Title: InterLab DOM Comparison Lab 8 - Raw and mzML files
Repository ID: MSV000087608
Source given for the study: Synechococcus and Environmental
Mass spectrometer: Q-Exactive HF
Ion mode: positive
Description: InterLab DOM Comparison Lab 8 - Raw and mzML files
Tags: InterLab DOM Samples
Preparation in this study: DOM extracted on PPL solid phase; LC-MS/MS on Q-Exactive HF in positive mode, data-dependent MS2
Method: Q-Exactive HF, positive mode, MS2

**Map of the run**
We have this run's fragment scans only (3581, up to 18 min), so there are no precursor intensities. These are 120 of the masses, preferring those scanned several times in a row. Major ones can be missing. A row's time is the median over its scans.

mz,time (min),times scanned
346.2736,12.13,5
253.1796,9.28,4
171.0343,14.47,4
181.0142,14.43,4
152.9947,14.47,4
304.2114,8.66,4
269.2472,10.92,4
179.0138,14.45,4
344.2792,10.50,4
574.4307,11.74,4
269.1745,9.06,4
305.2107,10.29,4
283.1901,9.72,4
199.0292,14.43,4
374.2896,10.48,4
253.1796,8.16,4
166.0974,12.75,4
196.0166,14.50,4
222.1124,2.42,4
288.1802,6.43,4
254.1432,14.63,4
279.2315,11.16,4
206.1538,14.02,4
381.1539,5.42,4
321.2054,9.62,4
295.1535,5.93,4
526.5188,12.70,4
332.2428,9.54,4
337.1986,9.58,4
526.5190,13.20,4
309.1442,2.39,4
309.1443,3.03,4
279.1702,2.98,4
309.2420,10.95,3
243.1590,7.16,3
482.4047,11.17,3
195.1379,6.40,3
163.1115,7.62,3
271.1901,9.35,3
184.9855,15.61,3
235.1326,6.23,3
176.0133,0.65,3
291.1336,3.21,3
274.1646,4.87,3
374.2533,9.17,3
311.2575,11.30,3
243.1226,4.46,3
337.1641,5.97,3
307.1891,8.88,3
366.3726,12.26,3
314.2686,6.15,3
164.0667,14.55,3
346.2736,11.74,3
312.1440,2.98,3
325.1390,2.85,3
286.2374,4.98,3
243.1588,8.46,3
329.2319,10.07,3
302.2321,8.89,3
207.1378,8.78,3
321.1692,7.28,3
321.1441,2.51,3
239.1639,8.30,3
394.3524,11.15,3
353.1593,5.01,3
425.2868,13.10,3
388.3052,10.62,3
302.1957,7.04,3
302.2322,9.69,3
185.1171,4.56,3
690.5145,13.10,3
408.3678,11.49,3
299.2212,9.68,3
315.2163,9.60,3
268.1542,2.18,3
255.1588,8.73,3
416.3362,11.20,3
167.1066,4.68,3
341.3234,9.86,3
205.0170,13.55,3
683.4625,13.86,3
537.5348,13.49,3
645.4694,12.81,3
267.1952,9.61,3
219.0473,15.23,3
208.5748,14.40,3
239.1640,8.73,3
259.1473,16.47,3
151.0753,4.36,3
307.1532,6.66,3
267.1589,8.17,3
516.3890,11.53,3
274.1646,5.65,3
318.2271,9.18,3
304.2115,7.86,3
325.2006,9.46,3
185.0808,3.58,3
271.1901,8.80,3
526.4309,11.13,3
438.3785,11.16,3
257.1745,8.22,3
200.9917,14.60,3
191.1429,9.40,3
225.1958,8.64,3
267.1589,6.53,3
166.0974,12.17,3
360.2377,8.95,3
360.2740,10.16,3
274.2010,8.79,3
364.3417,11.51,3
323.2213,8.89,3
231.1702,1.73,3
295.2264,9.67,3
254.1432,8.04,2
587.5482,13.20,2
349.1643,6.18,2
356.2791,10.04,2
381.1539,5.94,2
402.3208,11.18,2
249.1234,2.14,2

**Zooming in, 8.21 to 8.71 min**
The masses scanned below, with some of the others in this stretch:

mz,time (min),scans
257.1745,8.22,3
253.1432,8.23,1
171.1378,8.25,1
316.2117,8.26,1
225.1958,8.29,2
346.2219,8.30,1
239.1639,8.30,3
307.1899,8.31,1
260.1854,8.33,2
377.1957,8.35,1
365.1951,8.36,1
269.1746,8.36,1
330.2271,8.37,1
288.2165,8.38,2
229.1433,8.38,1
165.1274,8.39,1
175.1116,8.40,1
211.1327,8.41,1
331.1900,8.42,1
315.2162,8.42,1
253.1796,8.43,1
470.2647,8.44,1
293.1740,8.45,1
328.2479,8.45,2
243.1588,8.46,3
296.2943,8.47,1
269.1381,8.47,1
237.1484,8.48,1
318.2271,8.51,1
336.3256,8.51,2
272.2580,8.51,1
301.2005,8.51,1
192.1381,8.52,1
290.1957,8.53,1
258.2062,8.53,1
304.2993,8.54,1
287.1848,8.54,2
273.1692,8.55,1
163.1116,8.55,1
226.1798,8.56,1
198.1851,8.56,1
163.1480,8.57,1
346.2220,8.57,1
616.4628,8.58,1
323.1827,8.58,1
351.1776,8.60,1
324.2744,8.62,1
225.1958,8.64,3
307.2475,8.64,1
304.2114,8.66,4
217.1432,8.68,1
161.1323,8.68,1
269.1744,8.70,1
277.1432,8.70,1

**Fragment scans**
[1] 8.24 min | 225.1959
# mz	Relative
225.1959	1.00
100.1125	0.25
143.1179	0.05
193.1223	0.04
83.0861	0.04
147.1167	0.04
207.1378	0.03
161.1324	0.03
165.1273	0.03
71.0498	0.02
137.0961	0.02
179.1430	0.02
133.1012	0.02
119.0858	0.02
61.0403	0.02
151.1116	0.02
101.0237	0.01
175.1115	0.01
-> [M+H]+ of C13H24N2O; probably Dicyclohexylurea, O=C(NC1CCCCC1)NC1CCCCC1 or a near isomer.
Structure candidates for C13H24N2O [M+H]+, most likely first: 0.45 Dicyclohexylurea, O=C(NC1CCCCC1)NC1CCCCC1; 0.55 something else
Peaks: 71.0498 C4H7O+; 83.0861 C6H11+; 100.1125 C6H14N+; 119.0858 C9H11+; 133.1012 C10H13+; 137.0961 C9H13O+; 143.1179 C7H15N2O+; 147.1167 C11H15+; 151.1116 C10H15O+; 161.1324 C12H17+; 165.1273 C11H17O+; 179.1430 C12H19O+; 225.1959 C13H25N2O+ precursor

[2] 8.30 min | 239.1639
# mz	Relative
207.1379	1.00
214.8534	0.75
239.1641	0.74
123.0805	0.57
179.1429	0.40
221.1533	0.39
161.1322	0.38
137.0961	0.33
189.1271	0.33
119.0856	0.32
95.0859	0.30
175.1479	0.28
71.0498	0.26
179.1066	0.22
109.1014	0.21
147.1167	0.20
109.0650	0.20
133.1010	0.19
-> The ion is C14H23O3+.
Peaks: 71.0498 C4H7O+; 95.0859 C7H11+; 109.0650 C7H9O+; 109.1014 C8H13+; 119.0856 C9H11+; 123.0805 C8H11O+; 133.1010 C10H13+; 137.0961 C9H13O+; 147.1167 C11H15+; 161.1322 C12H17+; 175.1479 C13H19+; 179.1066 C11H15O2+; 179.1429 C12H19O+; 189.1271 C13H17O+; 207.1379 C13H19O2+; 221.1533 C14H21O2+; 239.1641 C14H23O3+ precursor

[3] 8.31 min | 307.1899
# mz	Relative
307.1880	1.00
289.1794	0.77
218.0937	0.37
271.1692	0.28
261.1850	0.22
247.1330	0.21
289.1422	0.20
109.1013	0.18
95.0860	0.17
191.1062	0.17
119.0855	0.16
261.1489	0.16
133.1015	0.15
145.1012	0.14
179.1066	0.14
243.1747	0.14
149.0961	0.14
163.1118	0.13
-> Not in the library, but it fragments like parthenolide (C=C1C(=O)OC2C1CCC(C)=CCCC1(C)OC21) offset by +58.0419 = +C3H6O. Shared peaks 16, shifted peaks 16. Likely C18H26O4, observed as [M+H]+. The link is tentative.
Peaks: 95.0860 C7H11+; 109.1013 C8H13+; 119.0855 C9H11+; 133.1015 C10H13+; 145.1012 C11H13+; 149.0961 C10H13O+; 163.1118 C11H15O+; 179.1066 C11H15O2+; 191.1062 C12H15O2+; 243.1747 C17H23O+; 247.1330 C15H19O3+; 261.1489 C16H21O3+; 261.1850 C17H25O2+; 271.1692 C18H23O2+; 289.1794 C18H25O3+; 307.1880 C18H27O4+ precursor

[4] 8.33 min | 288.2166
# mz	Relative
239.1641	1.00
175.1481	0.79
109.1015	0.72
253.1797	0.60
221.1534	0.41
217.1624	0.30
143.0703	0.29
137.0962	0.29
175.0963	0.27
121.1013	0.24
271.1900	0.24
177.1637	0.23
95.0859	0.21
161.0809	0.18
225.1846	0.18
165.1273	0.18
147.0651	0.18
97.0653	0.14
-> The ion is C15H30NO4+.
Peaks: 95.0859 C7H11+; 97.0653 C6H9O+; 109.1015 C8H13+; 121.1013 C9H13+; 137.0962 C9H13O+; 143.0703 C7H11O3+; 147.0651 C6H11O4+; 161.0809 C7H13O4+; 175.0963 C8H15O4+; 175.1481 C13H19+; 177.1637 C13H21+; 221.1534 C14H21O2+; 225.1846 C14H25O2+; 239.1641 C14H23O3+; 253.1797 C15H25O3+; 271.1900 C15H27O4+

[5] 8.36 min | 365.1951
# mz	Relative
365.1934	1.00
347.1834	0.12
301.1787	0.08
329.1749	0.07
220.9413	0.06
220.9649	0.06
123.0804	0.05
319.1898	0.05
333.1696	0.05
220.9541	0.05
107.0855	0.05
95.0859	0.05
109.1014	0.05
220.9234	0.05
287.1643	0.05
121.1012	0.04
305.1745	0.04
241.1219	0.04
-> Neutral losses: CH4O to 333.1696, 2 H2O to 329.1749, CH2O2 to 319.1898, CH2O2 + H2O to 301.1787. Small ions: 123.0804 C8H11O+, 121.1012 C9H13+, 109.1014 C8H13+, 107.0855 C8H11+, 95.0859 C7H11+.

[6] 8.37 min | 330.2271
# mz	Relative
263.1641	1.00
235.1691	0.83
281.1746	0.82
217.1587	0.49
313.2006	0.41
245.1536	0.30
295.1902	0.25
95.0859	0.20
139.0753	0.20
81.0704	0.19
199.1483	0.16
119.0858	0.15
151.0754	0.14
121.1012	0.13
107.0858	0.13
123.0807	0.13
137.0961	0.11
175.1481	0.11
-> The ion is C17H32NO5+.
Peaks: 81.0704 C6H9+; 95.0859 C7H11+; 107.0858 C8H11+; 119.0858 C9H11+; 121.1012 C9H13+; 123.0807 C8H11O+; 137.0961 C9H13O+; 139.0753 C8H11O2+; 151.0754 C9H11O2+; 175.1481 C13H19+; 199.1483 C15H19+; 217.1587 C15H21O+; 235.1691 C15H23O2+; 245.1536 C16H21O2+; 263.1641 C16H23O3+; 281.1746 C16H25O4+; 295.1902 C17H27O4+; 313.2006 C17H29O5+

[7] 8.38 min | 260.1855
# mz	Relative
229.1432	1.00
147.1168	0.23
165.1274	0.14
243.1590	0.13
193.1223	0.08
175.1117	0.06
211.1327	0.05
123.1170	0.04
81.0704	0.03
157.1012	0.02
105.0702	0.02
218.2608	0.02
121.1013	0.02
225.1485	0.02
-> The ion is C13H26NO4+.
Peaks: 123.1170 C9H15+; 147.1168 C11H15+; 165.1274 C11H17O+; 175.1117 C12H15O+; 193.1223 C12H17O2+; 211.1327 C12H19O3+; 229.1432 C12H21O4+; 243.1590 C13H23O4+

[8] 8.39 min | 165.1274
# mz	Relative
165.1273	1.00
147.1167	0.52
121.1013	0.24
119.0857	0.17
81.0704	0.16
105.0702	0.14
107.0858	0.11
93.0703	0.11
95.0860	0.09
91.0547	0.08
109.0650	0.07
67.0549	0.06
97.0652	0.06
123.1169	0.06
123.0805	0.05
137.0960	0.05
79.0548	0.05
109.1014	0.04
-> The ion is C11H17O+. Class: Organooxygen compounds. May be an in-source fragment.
Peaks: 67.0549 C5H7+; 79.0548 C6H7+; 81.0704 C6H9+; 91.0547 C7H7+; 93.0703 C7H9+; 95.0860 C7H11+; 97.0652 C6H9O+; 105.0702 C8H9+; 107.0858 C8H11+; 109.0650 C7H9O+; 109.1014 C8H13+; 119.0857 C9H11+; 121.1013 C9H13+; 123.0805 C8H11O+; 123.1169 C9H15+; 137.0960 C9H13O+; 147.1167 C11H15+; 165.1273 C11H17O+ precursor

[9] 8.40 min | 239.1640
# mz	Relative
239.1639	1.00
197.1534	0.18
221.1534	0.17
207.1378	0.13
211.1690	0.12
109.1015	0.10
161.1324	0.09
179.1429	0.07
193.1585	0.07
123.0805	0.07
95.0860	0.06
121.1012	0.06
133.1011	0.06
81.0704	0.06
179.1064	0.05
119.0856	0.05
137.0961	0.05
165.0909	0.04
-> The ion is C14H23O3+.
Peaks: 81.0704 C6H9+; 95.0860 C7H11+; 109.1015 C8H13+; 119.0856 C9H11+; 121.1012 C9H13+; 123.0805 C8H11O+; 133.1011 C10H13+; 137.0961 C9H13O+; 161.1324 C12H17+; 165.0909 C10H13O2+; 179.1064 C11H15O2+; 179.1429 C12H19O+; 193.1585 C13H21O+; 197.1534 C12H21O2+; 207.1378 C13H19O2+; 211.1690 C13H23O2+; 221.1534 C14H21O2+; 239.1639 C14H23O3+ precursor

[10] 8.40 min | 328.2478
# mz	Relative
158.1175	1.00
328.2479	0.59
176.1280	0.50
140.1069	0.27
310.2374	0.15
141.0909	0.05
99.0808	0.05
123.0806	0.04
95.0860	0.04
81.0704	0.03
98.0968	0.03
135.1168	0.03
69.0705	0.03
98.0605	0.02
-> [M+H]+ of C18H33NO4; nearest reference CC(C)CC1NC(=O)CCCCCCCC(C)OC(=O)CC1O, or a close isomer.
Peaks: 123.0806 C8H11O+; 135.1168 C10H15+; 140.1069 C8H14NO+; 158.1175 C8H16NO2+; 176.1280 C8H18NO3+; 310.2374 C18H32NO3+; 328.2479 C18H34NO4+ precursor

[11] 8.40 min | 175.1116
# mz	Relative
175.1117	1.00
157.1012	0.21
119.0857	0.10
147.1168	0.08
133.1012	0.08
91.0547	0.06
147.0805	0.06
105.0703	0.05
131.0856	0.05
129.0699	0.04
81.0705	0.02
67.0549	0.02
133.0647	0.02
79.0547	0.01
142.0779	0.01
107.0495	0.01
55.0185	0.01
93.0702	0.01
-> The ion is C12H15O+. May be an in-source fragment.
Peaks: 55.0185 C3H3O+; 67.0549 C5H7+; 79.0547 C6H7+; 81.0705 C6H9+; 91.0547 C7H7+; 93.0702 C7H9+; 105.0703 C8H9+; 107.0495 C7H7O+; 119.0857 C9H11+; 129.0699 C10H9+; 131.0856 C10H11+; 133.0647 C9H9O+; 133.1012 C10H13+; 147.0805 C10H11O+; 147.1168 C11H15+; 157.1012 C12H13+; 175.1117 C12H15O+ precursor

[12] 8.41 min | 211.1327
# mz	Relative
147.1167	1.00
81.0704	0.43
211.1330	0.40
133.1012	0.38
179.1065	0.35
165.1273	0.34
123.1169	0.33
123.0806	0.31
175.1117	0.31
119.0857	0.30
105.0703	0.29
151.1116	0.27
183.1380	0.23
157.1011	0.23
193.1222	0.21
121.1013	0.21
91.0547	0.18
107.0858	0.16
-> The ion is C12H19O3+.
Peaks: 81.0704 C6H9+; 91.0547 C7H7+; 105.0703 C8H9+; 107.0858 C8H11+; 119.0857 C9H11+; 121.1013 C9H13+; 123.0806 C8H11O+; 123.1169 C9H15+; 133.1012 C10H13+; 147.1167 C11H15+; 151.1116 C10H15O+; 157.1011 C12H13+; 165.1273 C11H17O+; 175.1117 C12H15O+; 179.1065 C11H15O2+; 183.1380 C11H19O2+; 193.1222 C12H17O2+; 211.1330 C12H19O3+ precursor

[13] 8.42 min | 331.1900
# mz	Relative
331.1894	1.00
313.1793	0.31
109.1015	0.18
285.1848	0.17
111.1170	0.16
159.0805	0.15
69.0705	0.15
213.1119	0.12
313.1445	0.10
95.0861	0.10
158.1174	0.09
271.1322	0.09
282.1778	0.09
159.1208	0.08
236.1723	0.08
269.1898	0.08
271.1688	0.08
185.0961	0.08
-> The ion is C20H27O4+.
Peaks: 69.0705 C5H9+; 95.0861 C7H11+; 109.1015 C8H13+; 111.1170 C8H15+; 159.0805 C11H11O+; 185.0961 C13H13O+; 213.1119 C11H17O4+; 269.1898 C19H25O+; 271.1688 C18H23O2+; 285.1848 C19H25O2+; 313.1793 C20H25O3+; 331.1894 C20H27O4+ precursor

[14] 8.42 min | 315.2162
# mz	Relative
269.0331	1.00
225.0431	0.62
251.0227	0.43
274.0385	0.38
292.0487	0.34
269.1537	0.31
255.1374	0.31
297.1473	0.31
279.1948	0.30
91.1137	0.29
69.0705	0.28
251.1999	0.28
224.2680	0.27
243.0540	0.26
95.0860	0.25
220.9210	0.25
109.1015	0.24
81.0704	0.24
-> Ion formula probably C17H31O5+. Much of the strong signal is not assigned to this ion.

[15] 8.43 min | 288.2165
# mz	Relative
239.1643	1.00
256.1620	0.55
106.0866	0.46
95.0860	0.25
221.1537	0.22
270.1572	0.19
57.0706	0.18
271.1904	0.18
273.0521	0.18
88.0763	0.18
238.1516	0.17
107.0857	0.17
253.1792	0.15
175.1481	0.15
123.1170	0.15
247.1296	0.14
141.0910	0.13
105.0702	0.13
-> The ion is C15H30NO4+.
Structure candidates for C15H26O4 [M+NH4]+, most likely first: 0.11 CCCCCCCCC1OC(=O)C2OC(OC)CC12; 0.07 methyl 11-(1,3-dioxolan-2-yl)undec-9-enoate, COC(=O)CCCCCCCC=CCC1OCCO1; 0.05 methyl 9-(4-methyl-5-oxooxolan-2-yl)nonanoate, COC(=O)CCCCCCCCC1CC(C)C(=O)O1; 0.77 something else
Peaks: 57.0706 C4H9+; 88.0763 C4H10NO+; 95.0860 C7H11+; 105.0702 C8H9+; 106.0866 C4H12NO2+; 107.0857 C8H11+; 123.1170 C9H15+; 141.0910 C8H13O2+; 175.1481 C13H19+; 221.1537 C14H21O2+; 239.1643 C14H23O3+; 271.1904 C15H27O4+

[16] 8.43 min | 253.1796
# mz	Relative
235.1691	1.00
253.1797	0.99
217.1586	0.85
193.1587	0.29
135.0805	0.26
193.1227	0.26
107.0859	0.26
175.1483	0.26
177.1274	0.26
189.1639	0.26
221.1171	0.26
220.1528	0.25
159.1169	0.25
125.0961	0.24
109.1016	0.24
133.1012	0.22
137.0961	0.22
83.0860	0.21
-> The ion is C15H25O3+.
Peaks: 83.0860 C6H11+; 107.0859 C8H11+; 109.1016 C8H13+; 125.0961 C8H13O+; 133.1012 C10H13+; 135.0805 C9H11O+; 137.0961 C9H13O+; 159.1169 C12H15+; 175.1483 C13H19+; 177.1274 C12H17O+; 189.1639 C14H21+; 193.1227 C12H17O2+; 193.1587 C13H21O+; 217.1586 C15H21O+; 235.1691 C15H23O2+; 253.1797 C15H25O3+ precursor

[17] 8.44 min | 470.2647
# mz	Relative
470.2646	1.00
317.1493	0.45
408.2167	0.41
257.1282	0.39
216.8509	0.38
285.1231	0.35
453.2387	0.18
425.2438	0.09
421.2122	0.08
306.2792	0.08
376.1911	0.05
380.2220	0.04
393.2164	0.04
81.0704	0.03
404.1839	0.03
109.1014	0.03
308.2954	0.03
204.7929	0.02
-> The ion is C26H36N3O5+.
Peaks: 81.0704 C6H9+; 109.1014 C8H13+; 257.1282 C15H17N2O2+; 285.1231 C16H17N2O3+; 317.1493 C17H21N2O4+; 376.1911 C24H26NO3+; 380.2220 C24H30NO3+; 408.2167 C25H30NO4+; 421.2122 C25H29N2O4+; 425.2438 C25H33N2O4+; 453.2387 C26H33N2O5+; 470.2646 C26H36N3O5+ precursor

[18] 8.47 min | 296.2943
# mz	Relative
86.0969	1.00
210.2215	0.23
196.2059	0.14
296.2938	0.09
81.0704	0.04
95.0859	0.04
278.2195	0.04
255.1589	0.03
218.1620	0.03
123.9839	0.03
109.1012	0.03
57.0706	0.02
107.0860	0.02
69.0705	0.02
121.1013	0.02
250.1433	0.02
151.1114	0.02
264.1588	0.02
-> C19H38NO+; most likely C19H37NO as [M+H]+. No structure assigned.
Peaks: 86.0969 C5H12N+; 196.2059 C13H26N+; 210.2215 C14H28N+; 296.2938 C19H38NO+ precursor

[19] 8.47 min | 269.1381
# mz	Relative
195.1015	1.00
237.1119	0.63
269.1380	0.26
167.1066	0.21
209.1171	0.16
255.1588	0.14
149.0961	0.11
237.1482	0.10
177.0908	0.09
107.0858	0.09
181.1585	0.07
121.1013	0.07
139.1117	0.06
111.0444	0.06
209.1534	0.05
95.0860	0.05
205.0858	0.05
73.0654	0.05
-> C14H21O5+; most likely C14H20O5 as [M+H]+. No structure assigned.
Peaks: 73.0654 C4H9O+; 95.0860 C7H11+; 107.0858 C8H11+; 111.0444 C6H7O2+; 121.1013 C9H13+; 139.1117 C9H15O+; 149.0961 C10H13O+; 167.1066 C10H15O2+; 177.0908 C11H13O2+; 181.1585 C12H21O+; 195.1015 C11H15O3+; 205.0858 C12H13O3+; 209.1171 C12H17O3+; 237.1119 C13H17O4+; 269.1380 C14H21O5+ precursor

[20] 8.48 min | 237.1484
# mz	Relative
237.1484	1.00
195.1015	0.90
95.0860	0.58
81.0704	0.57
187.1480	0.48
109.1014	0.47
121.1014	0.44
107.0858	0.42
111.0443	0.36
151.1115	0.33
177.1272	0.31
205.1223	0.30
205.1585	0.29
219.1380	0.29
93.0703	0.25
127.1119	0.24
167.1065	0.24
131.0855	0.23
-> The ion is C14H21O3+.
Peaks: 81.0704 C6H9+; 93.0703 C7H9+; 95.0860 C7H11+; 107.0858 C8H11+; 109.1014 C8H13+; 111.0443 C6H7O2+; 121.1014 C9H13+; 127.1119 C8H15O+; 131.0855 C10H11+; 151.1115 C10H15O+; 167.1065 C10H15O2+; 177.1272 C12H17O+; 195.1015 C11H15O3+; 205.1223 C13H17O2+; 219.1380 C14H19O2+; 237.1484 C14H21O3+ precursor

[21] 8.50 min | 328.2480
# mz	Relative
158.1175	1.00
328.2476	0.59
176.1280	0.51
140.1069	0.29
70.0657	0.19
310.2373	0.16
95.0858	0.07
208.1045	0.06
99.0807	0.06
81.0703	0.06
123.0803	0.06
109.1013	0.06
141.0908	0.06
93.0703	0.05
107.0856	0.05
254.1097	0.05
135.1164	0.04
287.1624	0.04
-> [M+H]+ of C18H33NO4; probably CC(C)CC1NC(=O)CCCCCCCC(C)OC(=O)CC1O or a near isomer.
Structure candidates for C18H33NO4 [M+H]+, most likely first: 0.17 CC(C)CC1NC(=O)CCCCCCCC(C)OC(=O)CC1O; 0.83 something else
Peaks: 70.0657 C4H8N+; 81.0703 C6H9+; 93.0703 C7H9+; 95.0858 C7H11+; 99.0807 C6H11O+; 107.0856 C8H11+; 109.1013 C8H13+; 123.0803 C8H11O+; 135.1164 C10H15+; 140.1069 C8H14NO+; 141.0908 C8H13O2+; 158.1175 C8H16NO2+; 176.1280 C8H18NO3+; 310.2373 C18H32NO3+; 328.2476 C18H34NO4+ precursor

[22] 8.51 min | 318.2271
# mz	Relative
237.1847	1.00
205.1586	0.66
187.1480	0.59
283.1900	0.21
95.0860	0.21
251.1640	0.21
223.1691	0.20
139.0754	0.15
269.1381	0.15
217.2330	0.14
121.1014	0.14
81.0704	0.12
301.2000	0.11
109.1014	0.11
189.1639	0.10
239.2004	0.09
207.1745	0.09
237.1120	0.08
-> The ion is C16H32NO5+.
Peaks: 81.0704 C6H9+; 95.0860 C7H11+; 109.1014 C8H13+; 121.1014 C9H13+; 139.0754 C8H11O2+; 187.1480 C14H19+; 189.1639 C14H21+; 205.1586 C14H21O+; 207.1745 C14H23O+; 223.1691 C14H23O2+; 237.1847 C15H25O2+; 239.2004 C15H27O2+; 251.1640 C15H23O3+; 283.1900 C16H27O4+

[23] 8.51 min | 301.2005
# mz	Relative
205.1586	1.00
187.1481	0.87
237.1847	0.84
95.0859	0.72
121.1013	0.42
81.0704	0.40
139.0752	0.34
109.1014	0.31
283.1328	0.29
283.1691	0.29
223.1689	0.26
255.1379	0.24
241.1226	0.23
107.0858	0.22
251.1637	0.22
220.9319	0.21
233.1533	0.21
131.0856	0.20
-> C16H29O5+; most likely C16H28O5 as [M+H]+. No structure assigned.
Peaks: 81.0704 C6H9+; 95.0859 C7H11+; 107.0858 C8H11+; 109.1014 C8H13+; 121.1013 C9H13+; 131.0856 C10H11+; 139.0752 C8H11O2+; 187.1481 C14H19+; 205.1586 C14H21O+; 223.1689 C14H23O2+; 233.1533 C15H21O2+; 237.1847 C15H25O2+; 251.1637 C15H23O3+

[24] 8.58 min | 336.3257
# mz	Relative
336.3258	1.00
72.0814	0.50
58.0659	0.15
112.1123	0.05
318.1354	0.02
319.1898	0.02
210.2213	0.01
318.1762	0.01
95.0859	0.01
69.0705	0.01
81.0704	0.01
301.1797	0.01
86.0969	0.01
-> The ion is C22H42NO+.
Peaks: 58.0659 C3H8N+; 72.0814 C4H10N+; 112.1123 C7H14N+; 336.3258 C22H42NO+ precursor

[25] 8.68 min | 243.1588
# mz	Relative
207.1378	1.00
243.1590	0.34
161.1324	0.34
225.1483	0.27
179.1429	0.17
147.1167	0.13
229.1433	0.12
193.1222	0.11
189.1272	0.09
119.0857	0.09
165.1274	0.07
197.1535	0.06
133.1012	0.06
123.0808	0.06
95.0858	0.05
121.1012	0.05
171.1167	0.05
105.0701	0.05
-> The ion is C13H23O4+.
Peaks: 95.0858 C7H11+; 105.0701 C8H9+; 119.0857 C9H11+; 121.1012 C9H13+; 123.0808 C8H11O+; 133.1012 C10H13+; 147.1167 C11H15+; 161.1324 C12H17+; 165.1274 C11H17O+; 171.1167 C13H15+; 179.1429 C12H19O+; 189.1272 C13H17O+; 193.1222 C12H17O2+; 197.1535 C12H21O2+; 207.1378 C13H19O2+; 225.1483 C13H21O3+; 229.1433 C12H21O4+; 243.1590 C13H23O4+ precursor

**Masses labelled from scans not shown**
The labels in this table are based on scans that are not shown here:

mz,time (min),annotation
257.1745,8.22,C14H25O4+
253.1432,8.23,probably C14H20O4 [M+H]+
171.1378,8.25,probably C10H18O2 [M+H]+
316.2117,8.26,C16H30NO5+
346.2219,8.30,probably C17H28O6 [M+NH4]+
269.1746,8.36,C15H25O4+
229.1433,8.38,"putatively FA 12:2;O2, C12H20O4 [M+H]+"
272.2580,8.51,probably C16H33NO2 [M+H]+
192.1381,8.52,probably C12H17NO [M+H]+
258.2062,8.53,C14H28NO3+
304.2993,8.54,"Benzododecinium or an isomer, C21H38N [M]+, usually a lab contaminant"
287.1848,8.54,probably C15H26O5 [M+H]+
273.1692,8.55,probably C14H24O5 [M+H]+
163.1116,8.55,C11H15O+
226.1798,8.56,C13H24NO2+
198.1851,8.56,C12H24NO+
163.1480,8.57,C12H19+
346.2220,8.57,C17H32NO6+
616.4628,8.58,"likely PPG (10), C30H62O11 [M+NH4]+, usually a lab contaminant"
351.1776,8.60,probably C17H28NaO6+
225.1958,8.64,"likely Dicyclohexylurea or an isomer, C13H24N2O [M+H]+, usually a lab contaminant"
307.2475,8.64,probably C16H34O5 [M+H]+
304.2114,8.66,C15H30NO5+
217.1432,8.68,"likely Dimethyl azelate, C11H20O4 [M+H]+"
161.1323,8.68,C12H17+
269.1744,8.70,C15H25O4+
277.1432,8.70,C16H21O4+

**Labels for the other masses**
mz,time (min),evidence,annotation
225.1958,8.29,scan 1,"likely Dicyclohexylurea or an isomer, C13H24N2O [M+H]+, usually a lab contaminant"
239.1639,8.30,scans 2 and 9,C14H23O3+
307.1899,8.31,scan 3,probably C18H26O4 [M+H]+
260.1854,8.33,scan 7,C13H26NO4+
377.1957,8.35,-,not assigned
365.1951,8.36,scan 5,not assigned
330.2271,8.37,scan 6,C17H32NO5+
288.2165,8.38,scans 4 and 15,C15H30NO4+
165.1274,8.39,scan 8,C11H17O+
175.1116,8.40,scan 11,C12H15O+
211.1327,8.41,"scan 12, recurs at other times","C12H19O3+ (perhaps background, or a peak's tail)"
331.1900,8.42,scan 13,C20H27O4+
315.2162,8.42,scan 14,tentatively C17H31O5+ (the spectrum may be mixed)
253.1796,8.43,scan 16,C15H25O3+
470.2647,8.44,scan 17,C26H36N3O5+
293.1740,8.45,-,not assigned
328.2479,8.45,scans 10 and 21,"likely CC(C)CC1NC(=O)CCCCCCCC(C)OC(=O)CC1O or an isomer, C18H33NO4 [M+H]+"
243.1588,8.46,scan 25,C13H23O4+
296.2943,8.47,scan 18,probably C19H37NO [M+H]+
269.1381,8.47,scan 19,probably C14H20O5 [M+H]+
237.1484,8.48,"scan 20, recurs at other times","C14H21O3+ (perhaps background, or a peak's tail)"
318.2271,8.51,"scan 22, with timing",probably [M+NH4]+ of the molecule that gives 301.2005 (C16H28O5)
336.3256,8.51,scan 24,C22H42NO+
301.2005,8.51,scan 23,probably C16H28O5 [M+H]+
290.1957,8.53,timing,probably [M+NH4]+ of the molecule that gives 273.1692 (C14H24O5)
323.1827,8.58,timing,probably [M+Na]+ of the molecule that gives 301.2005 (C16H28O5)
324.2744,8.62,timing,probably [M+NH4]+ of the molecule that gives 307.2475 (C16H34O5)

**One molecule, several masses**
- At 8.51 min, 3 masses probably come from one molecule, C16H28O5: 301.2005 [M+H]+, 323.1827 [M+Na]+ and 318.2271 [M+NH4]+.
- At 8.55 min, 2 masses probably come from one molecule, C14H24O5: 273.1692 [M+H]+ and 290.1957 [M+NH4]+.
- At 8.64 min, 2 masses probably come from one molecule, C16H34O5: 307.2475 [M+H]+ and 324.2744 [M+NH4]+.